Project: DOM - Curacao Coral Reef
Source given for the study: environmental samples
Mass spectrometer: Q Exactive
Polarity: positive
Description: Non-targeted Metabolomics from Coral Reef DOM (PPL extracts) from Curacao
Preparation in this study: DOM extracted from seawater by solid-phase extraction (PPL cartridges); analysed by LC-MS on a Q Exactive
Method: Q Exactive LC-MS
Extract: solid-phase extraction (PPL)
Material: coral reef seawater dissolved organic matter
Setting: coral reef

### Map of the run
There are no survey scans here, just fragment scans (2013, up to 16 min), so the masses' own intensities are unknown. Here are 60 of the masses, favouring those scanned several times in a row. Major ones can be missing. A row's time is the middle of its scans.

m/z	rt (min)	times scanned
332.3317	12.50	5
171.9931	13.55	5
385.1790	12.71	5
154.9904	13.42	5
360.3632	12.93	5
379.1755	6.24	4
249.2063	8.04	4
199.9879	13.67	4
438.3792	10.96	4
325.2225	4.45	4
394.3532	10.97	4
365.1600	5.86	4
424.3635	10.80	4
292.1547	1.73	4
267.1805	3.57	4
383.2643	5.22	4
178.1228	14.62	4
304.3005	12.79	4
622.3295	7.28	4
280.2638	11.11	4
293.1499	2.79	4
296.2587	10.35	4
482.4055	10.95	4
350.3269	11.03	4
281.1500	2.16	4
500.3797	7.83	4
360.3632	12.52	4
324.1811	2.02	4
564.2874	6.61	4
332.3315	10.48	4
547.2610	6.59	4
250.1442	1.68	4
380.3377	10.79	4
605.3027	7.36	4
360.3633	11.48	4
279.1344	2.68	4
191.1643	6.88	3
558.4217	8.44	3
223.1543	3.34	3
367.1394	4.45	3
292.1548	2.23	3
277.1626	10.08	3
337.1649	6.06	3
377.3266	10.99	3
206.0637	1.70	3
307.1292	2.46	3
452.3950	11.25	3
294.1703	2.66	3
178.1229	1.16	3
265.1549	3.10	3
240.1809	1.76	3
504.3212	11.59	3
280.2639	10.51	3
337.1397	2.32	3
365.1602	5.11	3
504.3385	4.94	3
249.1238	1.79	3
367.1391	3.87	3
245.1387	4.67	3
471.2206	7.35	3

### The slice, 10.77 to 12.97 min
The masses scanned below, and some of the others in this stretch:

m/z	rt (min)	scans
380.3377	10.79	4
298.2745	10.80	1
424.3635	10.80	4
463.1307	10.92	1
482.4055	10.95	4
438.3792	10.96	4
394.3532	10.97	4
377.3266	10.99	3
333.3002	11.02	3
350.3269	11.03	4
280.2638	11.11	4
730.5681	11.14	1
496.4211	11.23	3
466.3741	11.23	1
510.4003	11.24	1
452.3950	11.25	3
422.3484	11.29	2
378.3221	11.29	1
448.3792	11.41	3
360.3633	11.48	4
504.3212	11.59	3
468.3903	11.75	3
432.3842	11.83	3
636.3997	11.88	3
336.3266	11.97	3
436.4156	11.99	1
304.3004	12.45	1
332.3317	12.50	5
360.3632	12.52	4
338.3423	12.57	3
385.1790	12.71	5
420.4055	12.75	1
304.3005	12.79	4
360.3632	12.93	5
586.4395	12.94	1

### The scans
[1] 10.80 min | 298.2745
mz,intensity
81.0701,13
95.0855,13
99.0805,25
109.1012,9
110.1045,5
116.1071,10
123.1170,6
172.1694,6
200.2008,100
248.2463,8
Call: Ion C18H36NO2+, likely [M+H]+ of C18H35NO2; structure open. Confidence 0.71.
Peaks: m/z 81.0701 C6H9+; m/z 95.0855 C7H11+; m/z 99.0805 C6H11O+; m/z 109.1012 C8H13+; m/z 116.1071 C6H14NO+; m/z 123.1170 C9H15+; m/z 172.1694 C10H22NO+; m/z 200.2008 C12H26NO+ loss of C6H10O

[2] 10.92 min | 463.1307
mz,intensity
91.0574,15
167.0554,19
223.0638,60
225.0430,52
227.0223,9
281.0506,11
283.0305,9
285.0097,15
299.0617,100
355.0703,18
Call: C23H25F3N2O5S, [M+H-2H2O]+, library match (level 2). SMILES CC1CN(c2ccc(OC(F)(F)F)cc2)CC(C)N1S(=O)(=O)c1cccc2c1CC(C(=O)O)C2.
Peaks: m/z 91.0574 C4H11S+; m/z 281.0506 C16H11NO2S+•; m/z 299.0617 C16H13NO3S+•; m/z 355.0703 C19H13F2N2OS+

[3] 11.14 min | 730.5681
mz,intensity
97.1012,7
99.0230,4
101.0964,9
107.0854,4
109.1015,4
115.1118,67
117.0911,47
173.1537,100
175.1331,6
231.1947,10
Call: Ion C37H80NO12+, likely [M+NH4]+ of C37H76O12; structure open. Confidence 0.91.
Structure candidates for C37H76O12 [M+NH4]+, most likely first: CCCCOCC(C)OCC(C)OCC(C)OCC(C)OCC(C)OCC(C)OCC(C)OCC(C)OCC(C)OCC(C)OCC(C)O, p=0.38; CCCCOC(C)COC(C)COC(C)COC(C)COC(C)COC(C)COC(C)COC(C)COC(C)COC(C)COC(C)CO, p=0.13; CCCCOCCCOCCCOCCCOCCCOCCCOCCCOCCCOCCCOCCCOCCCOCCCO, p=0.03; other, p=0.46
Peaks: m/z 97.1012 C7H13+; m/z 101.0964 C6H13O+; m/z 107.0854 C8H11+; m/z 109.1015 C8H13+; m/z 115.1118 C7H15O+; m/z 117.0911 C6H13O2+; m/z 173.1537 C10H21O2+; m/z 175.1331 C9H19O3+; m/z 231.1947 C13H27O3+

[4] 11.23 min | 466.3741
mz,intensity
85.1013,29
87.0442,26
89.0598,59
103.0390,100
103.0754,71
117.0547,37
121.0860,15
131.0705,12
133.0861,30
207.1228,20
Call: Best ion formula, uncertain: C24H52NO7+. Confidence 0.52.
Structure candidates for C24H48O7 [M+NH4]+, most likely first: CCCCCCCCCCCCCCOCCOCCOCCOCCOCC(=O)O, p=0.31; other, p=0.69
Peaks: m/z 85.1013 C6H13+; m/z 87.0442 C4H7O2+; m/z 103.0390 C4H7O3+; m/z 103.0754 C5H11O2+; m/z 117.0547 C5H9O3+; m/z 121.0860 C5H13O3+; m/z 131.0705 C6H11O3+; m/z 207.1228 C9H19O5+

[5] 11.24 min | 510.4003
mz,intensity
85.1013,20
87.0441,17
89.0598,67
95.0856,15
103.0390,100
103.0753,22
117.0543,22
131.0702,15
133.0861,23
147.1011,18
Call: Ion C26H56NO8+, likely [M+NH4]+ of C26H52O8; structure open. Confidence 0.91.
Structure candidates for C26H52O8 [M+NH4]+, most likely first: CCCCCCCCCCCCCCOCCOCCOCCOCCOCCOCC(=O)O, p=0.13; other, p=0.87
Peaks: m/z 85.1013 C6H13+; m/z 87.0441 C4H7O2+; m/z 89.0598 C4H9O2+; m/z 95.0856 C7H11+; m/z 103.0390 C4H7O3+; m/z 103.0753 C5H11O2+; m/z 117.0543 C5H9O3+; m/z 131.0702 C6H11O3+; m/z 133.0861 C6H13O3+; m/z 147.1011 C7H15O3+

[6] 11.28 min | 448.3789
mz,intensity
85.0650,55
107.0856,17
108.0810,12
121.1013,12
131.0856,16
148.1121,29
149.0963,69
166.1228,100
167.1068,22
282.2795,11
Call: Ion formula C28H50NO3+; adduct and structure open. Confidence 0.99.
Peaks: m/z 85.0650 C5H9O+; m/z 107.0856 C8H11+; m/z 108.0810 C7H10N+; m/z 121.1013 C9H13+; m/z 131.0856 C10H11+; m/z 148.1121 C10H14N+; m/z 149.0963 C10H13O+; m/z 166.1228 C10H16NO+; m/z 167.1068 C10H15O2+; m/z 282.2795 C18H36NO+

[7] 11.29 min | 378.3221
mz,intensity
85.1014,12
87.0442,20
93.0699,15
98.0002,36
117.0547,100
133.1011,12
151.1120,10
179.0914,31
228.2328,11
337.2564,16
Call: Best ion formula, uncertain: C20H44NO5+. Confidence 0.65.
Structure candidates for C20H40O5 [M+NH4]+, most likely first: methyl 2-[2-(2-tridecoxyethoxy)ethoxy]acetate, CCCCCCCCCCCCCOCCOCCOCC(=O)OC, p=0.10; other, p=0.90
Peaks: m/z 85.1014 C6H13+; m/z 87.0442 C4H7O2+; m/z 93.0699 C7H9+; m/z 117.0547 C5H9O3+; m/z 133.1011 C10H13+; m/z 151.1120 C10H15O+; m/z 179.0914 C7H15O5+; m/z 228.2328 C14H30NO+

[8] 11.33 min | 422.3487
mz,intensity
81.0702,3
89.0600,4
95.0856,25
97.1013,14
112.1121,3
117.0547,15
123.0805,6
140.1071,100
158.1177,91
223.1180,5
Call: Best ion formula, uncertain: C22H48NO6+. Confidence 0.77.
Peaks: m/z 95.0856 C7H11+; m/z 97.1013 C7H13+; m/z 117.0547 C5H9O3+; m/z 123.0805 C8H11O+; m/z 158.1177 C8H16NO2+; m/z 223.1180 C9H19O6+

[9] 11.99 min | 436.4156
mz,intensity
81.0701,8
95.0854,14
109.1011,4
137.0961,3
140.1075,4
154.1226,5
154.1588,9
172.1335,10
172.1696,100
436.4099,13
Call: Tentatively the lipid NAE 26:2 (C28H53NO2, [M+H]+). Confidence 0.61.
Peaks: m/z 81.0701 C6H9+; m/z 95.0854 C7H11+; m/z 140.1075 C8H14NO+; m/z 154.1226 C9H16NO+; m/z 154.1588 C10H20N+; m/z 172.1335 C9H18NO2+; m/z 172.1696 C10H22NO+; m/z 436.4099 C28H54NO2+ precursor

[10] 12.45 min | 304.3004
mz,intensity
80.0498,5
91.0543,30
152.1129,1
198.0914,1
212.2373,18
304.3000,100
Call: Ion formula C21H38N+; adduct and structure open. This scan alone may not settle the call. Confidence 0.97.
Peaks: m/z 80.0498 C5H6N+; m/z 91.0543 C7H7+; m/z 212.2373 C14H30N+ loss of C7H8; m/z 304.3000 C21H38N+ precursor

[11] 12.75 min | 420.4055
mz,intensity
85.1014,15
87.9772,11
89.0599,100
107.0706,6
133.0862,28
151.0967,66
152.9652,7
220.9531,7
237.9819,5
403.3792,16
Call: [M+NH4]+ of C24H50O4; a weak lead is 2-[2-(2-octadecoxyethoxy)ethoxy]ethanol, CCCCCCCCCCCCCCCCCCOCCOCCOCCO or something close to it. Confidence 0.64.
Peaks: m/z 85.1014 C6H13+; m/z 107.0706 C4H11O3+; m/z 151.0967 C6H15O4+; m/z 403.3792 C24H51O4+ loss of NH3

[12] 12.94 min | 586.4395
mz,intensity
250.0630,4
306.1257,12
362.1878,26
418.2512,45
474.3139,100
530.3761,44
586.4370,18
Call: Ion C36H61NO3P+, likely [M+H]+ of C36H60NO3P; structure open. Confidence 0.82.
Structure candidates for C36H60NO3P [M+H]+, most likely first: CCCCN(CCCC)P(=O)(Oc1ccc(C(C)(C)C)cc1C(C)(C)C)Oc1ccc(C(C)(C)C)cc1C(C)(C)C (in silico), p=0.11; CC(C)(C)c1cc(C(C)(C)C)c(OP(N)(=O)Oc2c(C(C)(C)C)cc(C(C)(C)C)cc2C(C)(C)C)c(C(C)(C)C)c1 (in silico), p=0.03; other, p=0.86
Peaks: m/z 250.0630 C12H13NO3P+; m/z 306.1257 C16H21NO3P+; m/z 362.1878 C20H29NO3P+; m/z 418.2512 C24H37NO3P+; m/z 474.3139 C28H45NO3P+; m/z 530.3761 C32H53NO3P+ loss of C4H8; m/z 586.4370 C36H61NO3P+ precursor

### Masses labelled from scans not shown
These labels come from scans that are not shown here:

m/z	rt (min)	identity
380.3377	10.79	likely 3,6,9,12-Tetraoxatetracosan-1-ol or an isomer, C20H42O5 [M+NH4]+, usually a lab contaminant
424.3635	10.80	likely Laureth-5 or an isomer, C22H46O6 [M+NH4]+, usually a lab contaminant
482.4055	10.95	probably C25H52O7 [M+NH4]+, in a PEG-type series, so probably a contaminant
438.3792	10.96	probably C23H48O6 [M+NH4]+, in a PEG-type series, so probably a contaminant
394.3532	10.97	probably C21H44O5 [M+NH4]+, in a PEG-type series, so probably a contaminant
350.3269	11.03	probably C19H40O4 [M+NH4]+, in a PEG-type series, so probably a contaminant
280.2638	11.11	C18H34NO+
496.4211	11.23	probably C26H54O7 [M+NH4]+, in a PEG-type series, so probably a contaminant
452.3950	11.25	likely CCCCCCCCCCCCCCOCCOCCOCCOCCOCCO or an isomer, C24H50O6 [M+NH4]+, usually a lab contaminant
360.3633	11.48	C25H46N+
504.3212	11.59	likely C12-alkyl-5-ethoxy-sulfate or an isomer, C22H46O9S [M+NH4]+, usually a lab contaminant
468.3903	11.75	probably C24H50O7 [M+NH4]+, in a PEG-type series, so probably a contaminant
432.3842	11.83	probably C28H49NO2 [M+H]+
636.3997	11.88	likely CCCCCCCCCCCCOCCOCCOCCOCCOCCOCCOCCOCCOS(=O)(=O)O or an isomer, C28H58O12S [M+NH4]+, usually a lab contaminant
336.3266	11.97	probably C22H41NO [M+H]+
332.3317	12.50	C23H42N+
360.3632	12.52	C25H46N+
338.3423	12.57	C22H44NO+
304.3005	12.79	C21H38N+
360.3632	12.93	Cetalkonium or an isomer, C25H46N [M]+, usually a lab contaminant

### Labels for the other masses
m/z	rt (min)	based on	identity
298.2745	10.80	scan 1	probably C18H35NO2 [M+H]+
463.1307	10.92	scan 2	putatively CC1CN(c2ccc(OC(F)(F)F)cc2)CC(C)N1S(=O)(=O)c1cccc2c1CC(C(=O)O)C2, C23H25F3N2O5S [M+H-2H2O]+
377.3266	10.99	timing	probably [M+H]+ of the molecule that gives 394.3532 (C21H44O5), in a PEG-type series, so probably a contaminant
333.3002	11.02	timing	probably [M+H]+ of the molecule that gives 350.3269 (C19H40O4), in a PEG-type series, so probably a contaminant
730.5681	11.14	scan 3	probably C37H76O12 [M+NH4]+
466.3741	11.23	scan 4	tentatively C24H52NO7+
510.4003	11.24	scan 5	probably C26H52O8 [M+NH4]+
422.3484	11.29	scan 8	tentatively C22H48NO6+
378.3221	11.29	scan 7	tentatively C20H44NO5+
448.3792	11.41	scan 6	C28H50NO3+
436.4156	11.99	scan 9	tentatively NAE 26:2, C28H53NO2 [M+H]+
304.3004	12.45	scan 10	probably C21H38N+
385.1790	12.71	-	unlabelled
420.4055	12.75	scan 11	tentatively 2-[2-(2-octadecoxyethoxy)ethoxy]ethanol or an isomer, C24H50O4 [M+NH4]+, usually a lab contaminant
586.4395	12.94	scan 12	probably C36H60NO3P [M+H]+

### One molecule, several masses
- At 10.97 min, 2 masses probably come from one molecule, C21H44O5, in a PEG-type series, so probably a contaminant: 394.3532 [M+NH4]+ and 377.3266 [M+H]+.
- At 11.03 min, 2 masses probably come from one molecule, C19H40O4, in a PEG-type series, so probably a contaminant: 350.3269 [M+NH4]+ and 333.3002 [M+H]+.